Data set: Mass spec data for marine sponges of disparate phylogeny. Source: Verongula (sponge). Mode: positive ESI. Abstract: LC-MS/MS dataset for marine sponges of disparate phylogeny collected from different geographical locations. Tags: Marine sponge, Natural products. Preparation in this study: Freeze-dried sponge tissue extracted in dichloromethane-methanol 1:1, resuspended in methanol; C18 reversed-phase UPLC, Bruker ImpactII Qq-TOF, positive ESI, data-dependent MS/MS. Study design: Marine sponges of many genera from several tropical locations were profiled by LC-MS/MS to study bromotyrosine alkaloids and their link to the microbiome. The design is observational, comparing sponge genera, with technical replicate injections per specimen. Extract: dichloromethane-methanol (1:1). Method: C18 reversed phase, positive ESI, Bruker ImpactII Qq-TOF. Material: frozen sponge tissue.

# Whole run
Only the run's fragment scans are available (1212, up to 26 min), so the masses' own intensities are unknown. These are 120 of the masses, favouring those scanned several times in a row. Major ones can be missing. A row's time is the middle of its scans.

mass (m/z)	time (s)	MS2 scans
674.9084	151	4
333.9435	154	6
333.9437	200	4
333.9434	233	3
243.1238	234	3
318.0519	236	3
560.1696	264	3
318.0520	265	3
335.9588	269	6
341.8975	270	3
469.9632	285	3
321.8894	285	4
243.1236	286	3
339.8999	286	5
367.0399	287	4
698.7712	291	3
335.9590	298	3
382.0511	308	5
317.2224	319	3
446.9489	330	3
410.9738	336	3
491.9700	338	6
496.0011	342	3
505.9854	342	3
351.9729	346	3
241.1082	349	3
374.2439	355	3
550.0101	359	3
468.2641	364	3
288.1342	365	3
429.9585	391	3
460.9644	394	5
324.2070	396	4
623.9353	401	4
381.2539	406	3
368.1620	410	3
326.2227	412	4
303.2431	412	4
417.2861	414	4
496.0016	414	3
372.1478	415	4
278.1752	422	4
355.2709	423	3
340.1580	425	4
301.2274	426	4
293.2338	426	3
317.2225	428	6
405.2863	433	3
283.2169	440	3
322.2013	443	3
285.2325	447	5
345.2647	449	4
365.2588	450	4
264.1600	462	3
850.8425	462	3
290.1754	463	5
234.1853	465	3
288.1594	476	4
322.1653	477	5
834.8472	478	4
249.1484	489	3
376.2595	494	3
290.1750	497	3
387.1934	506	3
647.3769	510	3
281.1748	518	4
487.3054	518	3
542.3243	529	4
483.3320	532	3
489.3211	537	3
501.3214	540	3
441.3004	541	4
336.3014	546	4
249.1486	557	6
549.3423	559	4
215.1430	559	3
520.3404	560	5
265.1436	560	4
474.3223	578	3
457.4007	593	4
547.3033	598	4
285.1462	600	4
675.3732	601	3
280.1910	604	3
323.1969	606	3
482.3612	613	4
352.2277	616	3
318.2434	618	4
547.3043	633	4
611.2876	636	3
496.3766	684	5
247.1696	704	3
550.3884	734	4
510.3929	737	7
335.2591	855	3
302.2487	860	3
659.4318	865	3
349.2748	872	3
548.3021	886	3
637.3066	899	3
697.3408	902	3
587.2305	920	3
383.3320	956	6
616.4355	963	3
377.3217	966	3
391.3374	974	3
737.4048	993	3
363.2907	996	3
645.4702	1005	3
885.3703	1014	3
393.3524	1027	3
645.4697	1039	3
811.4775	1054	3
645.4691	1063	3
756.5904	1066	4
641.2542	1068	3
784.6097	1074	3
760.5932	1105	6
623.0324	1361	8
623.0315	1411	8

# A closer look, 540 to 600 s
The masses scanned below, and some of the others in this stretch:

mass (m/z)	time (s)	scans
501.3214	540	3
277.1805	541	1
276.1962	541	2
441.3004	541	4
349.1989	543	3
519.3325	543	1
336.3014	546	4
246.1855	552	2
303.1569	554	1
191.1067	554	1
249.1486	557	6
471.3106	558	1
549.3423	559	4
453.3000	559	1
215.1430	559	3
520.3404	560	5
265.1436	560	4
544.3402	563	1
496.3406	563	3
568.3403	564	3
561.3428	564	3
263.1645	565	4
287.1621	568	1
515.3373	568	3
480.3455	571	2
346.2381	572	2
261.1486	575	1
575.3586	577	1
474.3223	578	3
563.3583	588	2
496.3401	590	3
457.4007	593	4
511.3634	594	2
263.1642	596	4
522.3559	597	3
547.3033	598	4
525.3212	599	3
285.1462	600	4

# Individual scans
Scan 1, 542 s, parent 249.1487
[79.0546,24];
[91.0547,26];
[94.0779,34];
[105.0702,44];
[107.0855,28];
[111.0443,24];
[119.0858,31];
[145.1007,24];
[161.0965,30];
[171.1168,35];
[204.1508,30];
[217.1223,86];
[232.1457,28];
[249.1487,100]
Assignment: Ion formula C15H21O3+; adduct and structure open.
Peaks:
m/z 79.0546 C6H7+
m/z 91.0547 C7H7+
m/z 105.0702 C8H9+
m/z 107.0855 C8H11+
m/z 111.0443 C6H7O2+
m/z 119.0858 C9H11+
m/z 145.1007 C11H13+
m/z 161.0965 C11H13O+
m/z 171.1168 C13H15+
m/z 204.1508 C14H20O+•
m/z 217.1223 C14H17O2+
m/z 232.1457 C15H20O2+•
m/z 249.1487 precursor

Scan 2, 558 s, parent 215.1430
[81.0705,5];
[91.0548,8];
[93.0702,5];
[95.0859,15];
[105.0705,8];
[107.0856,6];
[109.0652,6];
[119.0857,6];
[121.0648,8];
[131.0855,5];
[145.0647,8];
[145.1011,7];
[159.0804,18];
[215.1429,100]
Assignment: Ion formula C15H19O+; adduct and structure open.
Peaks:
m/z 81.0705 C6H9+
m/z 91.0548 C7H7+
m/z 93.0702 C7H9+
m/z 95.0859 C7H11+
m/z 105.0705 C8H9+
m/z 107.0856 C8H11+
m/z 109.0652 C7H9O+
m/z 119.0857 C9H11+
m/z 121.0648 C8H9O+
m/z 131.0855 C10H11+
m/z 145.0647 C10H9O+
m/z 145.1011 C11H13+
m/z 159.0804 C11H11O+
m/z 215.1429 precursor

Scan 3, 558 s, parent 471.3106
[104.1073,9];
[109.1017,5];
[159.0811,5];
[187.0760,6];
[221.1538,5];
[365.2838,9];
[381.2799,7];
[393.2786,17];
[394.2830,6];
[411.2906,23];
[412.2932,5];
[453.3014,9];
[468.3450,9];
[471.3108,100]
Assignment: Best ion formula, uncertain: C29H43O5+.
Peaks:
m/z 109.1017 C8H13+
m/z 159.0811 C11H11O+
m/z 187.0760 C12H11O2+
m/z 221.1538 C14H21O2+
m/z 365.2838 C26H37O+
m/z 381.2799 C26H37O2+
m/z 393.2786 C27H37O2+
m/z 411.2906 C27H39O3+
m/z 453.3014 C29H41O4+
m/z 471.3108 precursor

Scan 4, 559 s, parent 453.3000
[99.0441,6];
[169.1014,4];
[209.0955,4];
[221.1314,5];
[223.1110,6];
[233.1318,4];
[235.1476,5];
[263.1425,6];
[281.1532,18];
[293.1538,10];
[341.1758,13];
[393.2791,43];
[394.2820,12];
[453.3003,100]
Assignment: Best ion formula, uncertain: C29H41O4+.
Peaks:
m/z 99.0441 C5H7O2+
m/z 169.1014 C13H13+
m/z 209.0955 C15H13O+
m/z 233.1318 C18H17+
m/z 235.1476 C18H19+
m/z 263.1425 C19H19O+
m/z 281.1532 C19H21O2+
m/z 293.1538 C20H21O2+
m/z 341.1758 C21H25O4+
m/z 393.2791 C27H37O2+
m/z 453.3003 precursor

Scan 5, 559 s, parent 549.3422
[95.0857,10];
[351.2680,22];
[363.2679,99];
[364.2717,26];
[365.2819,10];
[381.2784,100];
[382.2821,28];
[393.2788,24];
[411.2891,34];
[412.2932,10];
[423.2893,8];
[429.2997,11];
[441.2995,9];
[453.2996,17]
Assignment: Ion C31H49O8+, likely [M+H]+ of C31H48O8; structure open.

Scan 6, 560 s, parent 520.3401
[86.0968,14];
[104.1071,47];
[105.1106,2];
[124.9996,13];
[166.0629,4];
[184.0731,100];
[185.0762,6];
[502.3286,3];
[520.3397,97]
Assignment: Level 3: LPC 18:2 | C26H50NO7P | [M+H]+.
Peaks:
m/z 86.0968 C5H12N+
m/z 104.1071 C5H14NO+
m/z 124.9996 C2H6O4P+
m/z 184.0731 C5H15NO4P+
m/z 520.3397 precursor

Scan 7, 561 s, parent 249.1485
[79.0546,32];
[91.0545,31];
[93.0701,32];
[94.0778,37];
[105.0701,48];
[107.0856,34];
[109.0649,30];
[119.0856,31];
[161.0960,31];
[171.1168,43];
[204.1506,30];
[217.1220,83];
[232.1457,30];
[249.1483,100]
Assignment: Ion formula C15H21O3+; adduct and structure open.
Peaks:
m/z 79.0546 C6H7+
m/z 91.0545 C7H7+
m/z 93.0701 C7H9+
m/z 105.0701 C8H9+
m/z 107.0856 C8H11+
m/z 109.0649 C7H9O+
m/z 119.0856 C9H11+
m/z 161.0960 C11H13O+
m/z 171.1168 C13H15+
m/z 204.1506 C14H20O+•
m/z 217.1220 C14H17O2+
m/z 232.1457 C15H20O2+•
m/z 249.1483 precursor

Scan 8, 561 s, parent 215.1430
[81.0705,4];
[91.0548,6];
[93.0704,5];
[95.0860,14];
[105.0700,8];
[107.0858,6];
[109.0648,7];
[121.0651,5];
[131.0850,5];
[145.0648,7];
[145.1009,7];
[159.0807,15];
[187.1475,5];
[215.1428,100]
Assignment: Ion formula C15H19O+; adduct and structure open.
Peaks:
m/z 81.0705 C6H9+
m/z 91.0548 C7H7+
m/z 93.0704 C7H9+
m/z 95.0860 C7H11+
m/z 105.0700 C8H9+
m/z 107.0858 C8H11+
m/z 109.0648 C7H9O+
m/z 121.0651 C8H9O+
m/z 131.0850 C10H11+
m/z 145.0648 C10H9O+
m/z 145.1009 C11H13+
m/z 159.0807 C11H11O+
m/z 215.1428 precursor

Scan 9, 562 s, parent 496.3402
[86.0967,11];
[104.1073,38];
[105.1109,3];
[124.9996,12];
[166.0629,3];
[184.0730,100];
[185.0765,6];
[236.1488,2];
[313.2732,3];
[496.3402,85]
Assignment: lysophosphatidylcholine; LPC 16:0; C24H50NO7P; [M+H]+.
Peaks:
m/z 86.0967 C5H12N+
m/z 104.1073 C5H14NO+
m/z 124.9996 C2H6O4P+
m/z 184.0730 C5H15NO4P+
m/z 496.3402 precursor

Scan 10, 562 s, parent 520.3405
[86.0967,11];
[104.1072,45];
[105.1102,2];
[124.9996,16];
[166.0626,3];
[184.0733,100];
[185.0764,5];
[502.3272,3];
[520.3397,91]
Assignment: Fragments are those of a lysophosphatidylcholine. Mass fits LPC 18:2, C26H50NO7P, as [M+H]+. The chain is known only by its carbons and double bonds.
Peaks:
m/z 86.0967 C5H12N+
m/z 104.1072 C5H14NO+
m/z 124.9996 C2H6O4P+
m/z 184.0733 C5H15NO4P+
m/z 520.3397 precursor

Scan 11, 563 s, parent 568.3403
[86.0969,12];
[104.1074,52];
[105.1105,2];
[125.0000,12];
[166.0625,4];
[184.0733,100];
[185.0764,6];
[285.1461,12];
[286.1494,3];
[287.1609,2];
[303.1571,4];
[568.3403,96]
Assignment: Lipid: LPC 22:6 (C30H50NO7P, [M+H]+). Double-bond position and branching are not determined.
Peaks:
m/z 86.0969 C5H12N+
m/z 104.1074 C5H14NO+
m/z 125.0000 C2H6O4P+
m/z 166.0625 C5H13NO3P+
m/z 184.0733 C5H15NO4P+
m/z 285.1461 C11H26O6P+
m/z 303.1571 C11H28O7P+
m/z 568.3403 precursor

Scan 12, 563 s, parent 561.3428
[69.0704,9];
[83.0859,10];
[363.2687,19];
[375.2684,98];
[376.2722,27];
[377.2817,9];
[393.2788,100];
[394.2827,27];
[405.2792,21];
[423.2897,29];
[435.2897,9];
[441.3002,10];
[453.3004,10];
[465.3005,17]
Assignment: Ion C32H49O8+, likely [M+H]+ of C32H48O8; structure open. Likely class: Steroids and steroid derivatives.
Peaks:
m/z 69.0704 C5H9+
m/z 83.0859 C6H11+
m/z 363.2687 C26H35O+
m/z 393.2788 C27H37O2+
m/z 423.2897 C28H39O3+
m/z 435.2897 C29H39O3+
m/z 441.3002 C28H41O4+
m/z 453.3004 C29H41O4+
m/z 465.3005 C30H41O4+

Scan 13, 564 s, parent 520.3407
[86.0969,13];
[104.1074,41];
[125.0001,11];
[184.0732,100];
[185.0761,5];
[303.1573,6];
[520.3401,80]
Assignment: [M+H]+ of LPC 18:2, C26H50NO7P (rule-based lipid annotation).
Peaks:
m/z 86.0969 C5H12N+
m/z 104.1074 C5H14NO+
m/z 125.0001 C2H6O4P+
m/z 184.0732 C5H15NO4P+
m/z 303.1573 C11H28O7P+
m/z 520.3401 precursor

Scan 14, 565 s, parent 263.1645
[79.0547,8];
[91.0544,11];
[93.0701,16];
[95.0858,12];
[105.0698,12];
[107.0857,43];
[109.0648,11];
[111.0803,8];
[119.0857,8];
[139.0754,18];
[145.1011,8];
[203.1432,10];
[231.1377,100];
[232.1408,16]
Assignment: Ion C16H23O3+, likely [M+H]+ of C16H22O3; structure open.
Peaks:
m/z 79.0547 C6H7+
m/z 91.0544 C7H7+
m/z 93.0701 C7H9+
m/z 95.0858 C7H11+
m/z 105.0698 C8H9+
m/z 107.0857 C8H11+
m/z 109.0648 C7H9O+
m/z 111.0803 C7H11O+
m/z 119.0857 C9H11+
m/z 139.0754 C8H11O2+
m/z 145.1011 C11H13+
m/z 203.1432 C14H19O+
m/z 231.1377 C15H19O2+

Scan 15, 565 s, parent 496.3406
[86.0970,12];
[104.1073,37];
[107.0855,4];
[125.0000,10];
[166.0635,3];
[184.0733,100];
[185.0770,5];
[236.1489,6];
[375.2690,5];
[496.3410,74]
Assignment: Fragments are those of a lysophosphatidylcholine. Mass fits LPC 16:0, C24H50NO7P, as [M+H]+. Branching and the place of the chain on the backbone are not determined.
Peaks:
m/z 86.0970 C5H12N+
m/z 104.1073 C5H14NO+
m/z 125.0000 C2H6O4P+
m/z 184.0733 C5H15NO4P+
m/z 496.3410 precursor

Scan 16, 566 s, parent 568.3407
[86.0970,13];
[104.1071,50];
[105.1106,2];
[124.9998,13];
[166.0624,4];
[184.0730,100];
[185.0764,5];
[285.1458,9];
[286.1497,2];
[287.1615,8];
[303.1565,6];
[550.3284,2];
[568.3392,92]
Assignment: lysophosphatidylcholine; LPC 22:6; C30H50NO7P; [M+H]+. Double-bond position and branching are not determined.
Peaks:
m/z 86.0970 C5H12N+
m/z 104.1071 C5H14NO+
m/z 124.9998 C2H6O4P+
m/z 166.0624 C5H13NO3P+
m/z 184.0730 C5H15NO4P+
m/z 285.1458 C11H26O6P+
m/z 287.1615 C11H28O6P+
m/z 303.1565 C11H28O7P+
m/z 568.3392 precursor

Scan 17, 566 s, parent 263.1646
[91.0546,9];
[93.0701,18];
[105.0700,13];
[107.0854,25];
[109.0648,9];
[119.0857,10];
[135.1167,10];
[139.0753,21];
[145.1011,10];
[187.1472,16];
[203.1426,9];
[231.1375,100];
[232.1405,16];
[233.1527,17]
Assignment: Ion C16H23O3+, likely [M+H]+ of C16H22O3; structure open.
Peaks:
m/z 91.0546 C7H7+
m/z 93.0701 C7H9+
m/z 105.0700 C8H9+
m/z 107.0854 C8H11+
m/z 109.0648 C7H9O+
m/z 119.0857 C9H11+
m/z 135.1167 C10H15+
m/z 139.0753 C8H11O2+
m/z 145.1011 C11H13+
m/z 203.1426 C14H19O+
m/z 231.1375 C15H19O2+

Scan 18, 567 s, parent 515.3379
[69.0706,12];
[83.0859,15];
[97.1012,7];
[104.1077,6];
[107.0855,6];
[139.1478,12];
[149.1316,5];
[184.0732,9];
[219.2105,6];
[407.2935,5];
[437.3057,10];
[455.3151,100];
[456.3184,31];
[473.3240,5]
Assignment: Mass differences fit C2H4O2 to 455.3151. By mass alone: 139.1478 C10H19+, 107.0855 C8H11+, 104.1077 C5H14NO+, 97.1012 C7H13+, 83.0859 C6H11+, 69.0706 C5H9+.

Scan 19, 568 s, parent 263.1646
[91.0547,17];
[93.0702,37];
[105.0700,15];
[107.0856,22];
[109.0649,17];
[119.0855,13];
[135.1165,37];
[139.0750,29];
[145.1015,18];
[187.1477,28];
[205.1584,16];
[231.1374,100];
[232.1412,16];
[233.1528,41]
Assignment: Ion C16H23O3+, likely [M+H]+ of C16H22O3; structure open.
Peaks:
m/z 91.0547 C7H7+
m/z 93.0702 C7H9+
m/z 105.0700 C8H9+
m/z 107.0856 C8H11+
m/z 109.0649 C7H9O+
m/z 119.0855 C9H11+
m/z 135.1165 C10H15+
m/z 139.0750 C8H11O2+
m/z 145.1015 C11H13+
m/z 187.1477 C14H19+
m/z 205.1584 C14H21O+
m/z 231.1374 C15H19O2+

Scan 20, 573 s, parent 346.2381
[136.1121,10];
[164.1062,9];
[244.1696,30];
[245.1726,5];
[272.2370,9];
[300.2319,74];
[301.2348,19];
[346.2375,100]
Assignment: Ion C21H32NO3+, likely [M+H]+ of C21H31NO3; structure open.
Peaks:
m/z 136.1121 C9H14N+
m/z 244.1696 C16H22NO+
m/z 272.2370 C19H30N+
m/z 300.2319 C20H30NO+
m/z 346.2375 precursor

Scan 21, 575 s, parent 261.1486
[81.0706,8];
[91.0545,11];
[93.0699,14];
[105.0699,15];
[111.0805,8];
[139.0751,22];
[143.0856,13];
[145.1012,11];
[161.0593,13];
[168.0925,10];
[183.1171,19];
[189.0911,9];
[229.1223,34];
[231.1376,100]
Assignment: Ion C16H21O3+, likely [M+H]+ of C16H20O3; structure open.
Peaks:
m/z 81.0706 C6H9+
m/z 91.0545 C7H7+
m/z 93.0699 C7H9+
m/z 105.0699 C8H9+
m/z 111.0805 C7H11O+
m/z 139.0751 C8H11O2+
m/z 143.0856 C11H11+
m/z 145.1012 C11H13+
m/z 161.0593 C10H9O2+
m/z 183.1171 C14H15+
m/z 189.0911 C12H13O2+
m/z 229.1223 C15H17O2+
m/z 231.1376 C15H19O2+

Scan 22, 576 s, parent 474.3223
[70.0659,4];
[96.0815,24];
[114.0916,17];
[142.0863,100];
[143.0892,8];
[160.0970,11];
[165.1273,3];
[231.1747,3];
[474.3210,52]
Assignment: Best ion formula, uncertain: C28H44NO5+.
Peaks:
m/z 70.0659 C4H8N+
m/z 96.0815 C6H10N+
m/z 114.0916 C6H12NO+
m/z 142.0863 C7H12NO2+
m/z 160.0970 C7H14NO3+
m/z 474.3210 precursor

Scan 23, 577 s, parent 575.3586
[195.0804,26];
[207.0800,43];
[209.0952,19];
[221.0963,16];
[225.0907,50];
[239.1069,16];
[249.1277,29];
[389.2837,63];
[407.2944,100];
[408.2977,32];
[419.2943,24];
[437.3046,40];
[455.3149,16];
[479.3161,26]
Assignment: Best ion formula, uncertain: C33H51O8+.
Peaks:
m/z 195.0804 C14H11O+
m/z 207.0800 C15H11O+
m/z 221.0963 C16H13O+
m/z 225.0907 C15H13O2+
m/z 239.1069 C16H15O2+
m/z 249.1277 C18H17O+
m/z 407.2944 C28H39O2+
m/z 437.3046 C29H41O3+
m/z 455.3149 C29H43O4+
m/z 479.3161 C31H43O4+

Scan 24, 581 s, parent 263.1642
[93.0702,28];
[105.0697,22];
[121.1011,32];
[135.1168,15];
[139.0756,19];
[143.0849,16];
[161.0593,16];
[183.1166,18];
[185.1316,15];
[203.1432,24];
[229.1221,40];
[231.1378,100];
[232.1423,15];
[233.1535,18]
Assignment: Ion C16H23O3+, likely [M+H]+ of C16H22O3; structure open.
Peaks:
m/z 93.0702 C7H9+
m/z 105.0697 C8H9+
m/z 121.1011 C9H13+
m/z 135.1168 C10H15+
m/z 139.0756 C8H11O2+
m/z 143.0849 C11H11+
m/z 161.0593 C10H9O2+
m/z 183.1166 C14H15+
m/z 203.1432 C14H19O+
m/z 229.1221 C15H17O2+
m/z 231.1378 C15H19O2+
m/z 233.1535 C15H21O2+

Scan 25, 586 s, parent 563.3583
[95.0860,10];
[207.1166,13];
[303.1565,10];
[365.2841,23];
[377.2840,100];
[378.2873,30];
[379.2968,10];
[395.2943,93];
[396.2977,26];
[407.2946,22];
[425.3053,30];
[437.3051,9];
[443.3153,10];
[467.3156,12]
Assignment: Ion C32H51O8+, likely [M+H]+ of C32H50O8; structure open. Much of the strong signal is not assigned to this ion.

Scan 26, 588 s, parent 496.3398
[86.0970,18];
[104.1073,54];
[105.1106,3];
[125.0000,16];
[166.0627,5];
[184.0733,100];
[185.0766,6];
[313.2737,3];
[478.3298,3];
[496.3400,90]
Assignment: [M+H]+ of LPC 16:0, C24H50NO7P (rule-based lipid annotation).
Peaks:
m/z 86.0970 C5H12N+
m/z 104.1073 C5H14NO+
m/z 125.0000 C2H6O4P+
m/z 166.0627 C5H13NO3P+
m/z 184.0733 C5H15NO4P+
m/z 496.3400 precursor

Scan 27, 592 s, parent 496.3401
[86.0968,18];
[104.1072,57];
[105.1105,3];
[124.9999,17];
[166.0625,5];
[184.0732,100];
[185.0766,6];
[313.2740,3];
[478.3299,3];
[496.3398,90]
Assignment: Lipid: LPC 16:0 (C24H50NO7P, [M+H]+). Branching and the place of the chain on the backbone are not determined.
Peaks:
m/z 86.0968 C5H12N+
m/z 104.1072 C5H14NO+
m/z 124.9999 C2H6O4P+
m/z 166.0625 C5H13NO3P+
m/z 184.0732 C5H15NO4P+
m/z 496.3398 precursor

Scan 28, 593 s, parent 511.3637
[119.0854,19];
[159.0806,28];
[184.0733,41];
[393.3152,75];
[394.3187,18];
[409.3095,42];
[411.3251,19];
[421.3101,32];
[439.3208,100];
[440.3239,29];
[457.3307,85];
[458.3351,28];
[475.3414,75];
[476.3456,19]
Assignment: Formula only (level 4): C29H50O7, [M+H]+.
Peaks:
m/z 119.0854 C9H11+
m/z 159.0806 C11H11O+
m/z 393.3152 C28H41O+
m/z 409.3095 C28H41O2+
m/z 411.3251 C28H43O2+
m/z 421.3101 C29H41O2+
m/z 439.3208 C29H43O3+
m/z 457.3307 C29H45O4+
m/z 475.3414 C29H47O5+

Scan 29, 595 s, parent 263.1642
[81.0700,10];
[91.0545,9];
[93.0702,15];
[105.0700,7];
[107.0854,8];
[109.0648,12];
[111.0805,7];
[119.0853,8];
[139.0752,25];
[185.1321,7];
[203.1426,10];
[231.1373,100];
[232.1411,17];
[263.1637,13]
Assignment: Ion formula C16H23O3+; adduct and structure open.
Peaks:
m/z 81.0700 C6H9+
m/z 91.0545 C7H7+
m/z 93.0702 C7H9+
m/z 105.0700 C8H9+
m/z 107.0854 C8H11+
m/z 109.0648 C7H9O+
m/z 111.0805 C7H11O+
m/z 119.0853 C9H11+
m/z 139.0752 C8H11O2+
m/z 185.1321 C14H17+
m/z 203.1426 C14H19O+
m/z 231.1373 C15H19O2+
m/z 263.1637 precursor

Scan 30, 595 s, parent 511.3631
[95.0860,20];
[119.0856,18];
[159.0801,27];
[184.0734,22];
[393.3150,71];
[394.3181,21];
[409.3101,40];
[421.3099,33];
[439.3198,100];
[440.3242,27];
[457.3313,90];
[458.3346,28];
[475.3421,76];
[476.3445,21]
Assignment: [M+H]+ of C29H50O7; a weak lead is CCC(CCC(C)C1CCC2C3=CC(O)C4(O)CC(O)C(O)CC4(CO)C3(O)C(O)CC21C)C(C)C or something close to it.
Peaks:
m/z 95.0860 C7H11+
m/z 119.0856 C9H11+
m/z 159.0801 C11H11O+
m/z 393.3150 C28H41O+
m/z 409.3101 C28H41O2+
m/z 421.3099 C29H41O2+
m/z 439.3198 C29H43O3+
m/z 457.3313 C29H45O4+
m/z 475.3421 C29H47O5+
Possible structures for C29H50O7 [M+H]+ (probability):
CCC(CCC(C)C1CCC2C3=CC(O)C4(O)CC(O)C(O)CC4(CO)C3(O)C(O)CC21C)C(C)C (0.35)
other (0.65)

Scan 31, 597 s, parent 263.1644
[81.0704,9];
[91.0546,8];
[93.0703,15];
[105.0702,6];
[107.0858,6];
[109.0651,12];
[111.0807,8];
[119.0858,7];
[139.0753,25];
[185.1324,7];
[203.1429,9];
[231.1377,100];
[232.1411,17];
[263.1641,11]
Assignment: Ion formula C16H23O3+; adduct and structure open.
Peaks:
m/z 81.0704 C6H9+
m/z 91.0546 C7H7+
m/z 93.0703 C7H9+
m/z 105.0702 C8H9+
m/z 107.0858 C8H11+
m/z 109.0651 C7H9O+
m/z 111.0807 C7H11O+
m/z 119.0858 C9H11+
m/z 139.0753 C8H11O2+
m/z 185.1324 C14H17+
m/z 203.1429 C14H19O+
m/z 231.1377 C15H19O2+
m/z 263.1641 precursor

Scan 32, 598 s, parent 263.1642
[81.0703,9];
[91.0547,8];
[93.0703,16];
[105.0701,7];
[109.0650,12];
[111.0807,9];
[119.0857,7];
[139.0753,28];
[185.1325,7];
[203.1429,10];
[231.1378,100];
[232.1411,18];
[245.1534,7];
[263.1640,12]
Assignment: Ion formula C16H23O3+; adduct and structure open.
Peaks:
m/z 81.0703 C6H9+
m/z 91.0547 C7H7+
m/z 93.0703 C7H9+
m/z 105.0701 C8H9+
m/z 109.0650 C7H9O+
m/z 111.0807 C7H11O+
m/z 119.0857 C9H11+
m/z 139.0753 C8H11O2+
m/z 185.1325 C14H17+
m/z 203.1429 C14H19O+
m/z 231.1378 C15H19O2+
m/z 245.1534 C16H21O2+
m/z 263.1640 precursor

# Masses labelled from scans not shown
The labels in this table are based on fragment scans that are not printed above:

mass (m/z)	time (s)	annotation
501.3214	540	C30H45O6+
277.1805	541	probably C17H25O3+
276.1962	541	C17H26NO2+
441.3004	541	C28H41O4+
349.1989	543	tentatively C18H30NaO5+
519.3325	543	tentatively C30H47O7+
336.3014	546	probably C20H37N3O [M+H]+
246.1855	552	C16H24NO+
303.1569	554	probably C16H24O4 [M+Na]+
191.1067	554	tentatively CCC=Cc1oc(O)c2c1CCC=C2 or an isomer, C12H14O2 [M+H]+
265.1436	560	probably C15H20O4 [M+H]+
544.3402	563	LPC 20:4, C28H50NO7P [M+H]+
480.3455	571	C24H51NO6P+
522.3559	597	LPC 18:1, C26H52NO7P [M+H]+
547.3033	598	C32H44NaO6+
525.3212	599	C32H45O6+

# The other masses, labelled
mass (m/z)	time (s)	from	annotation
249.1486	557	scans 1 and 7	C15H21O3+
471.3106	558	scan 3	tentatively C29H43O5+
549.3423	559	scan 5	probably C31H48O8 [M+H]+
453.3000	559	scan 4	tentatively C29H41O4+
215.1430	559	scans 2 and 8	C15H19O+
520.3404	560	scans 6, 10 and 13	LPC 18:2, C26H50NO7P [M+H]+
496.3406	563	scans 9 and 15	LPC 16:0, C24H50NO7P [M+H]+
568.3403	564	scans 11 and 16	LPC 22:6, C30H50NO7P [M+H]+
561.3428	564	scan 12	probably C32H48O8 [M+H]+
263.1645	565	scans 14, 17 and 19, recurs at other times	probably C16H22O3 [M+H]+ (perhaps background, or a peak's tail)
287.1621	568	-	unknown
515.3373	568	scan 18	unknown
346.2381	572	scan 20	probably C21H31NO3 [M+H]+
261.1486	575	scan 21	probably C16H20O3 [M+H]+
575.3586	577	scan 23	tentatively C33H51O8+
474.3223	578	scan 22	tentatively C28H44NO5+
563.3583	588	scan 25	probably C32H50O8 [M+H]+ (the spectrum may be mixed)
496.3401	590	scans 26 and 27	LPC 16:0, C24H50NO7P [M+H]+
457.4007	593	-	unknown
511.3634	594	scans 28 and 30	tentatively CCC(CCC(C)C1CCC2C3=CC(O)C4(O)CC(O)C(O)CC4(CO)C3(O)C(O)CC21C)C(C)C or an isomer, C29H50O7 [M+H]+
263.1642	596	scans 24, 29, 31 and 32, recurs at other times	probably C16H22O3 [M+H]+ (perhaps background, or a peak's tail)
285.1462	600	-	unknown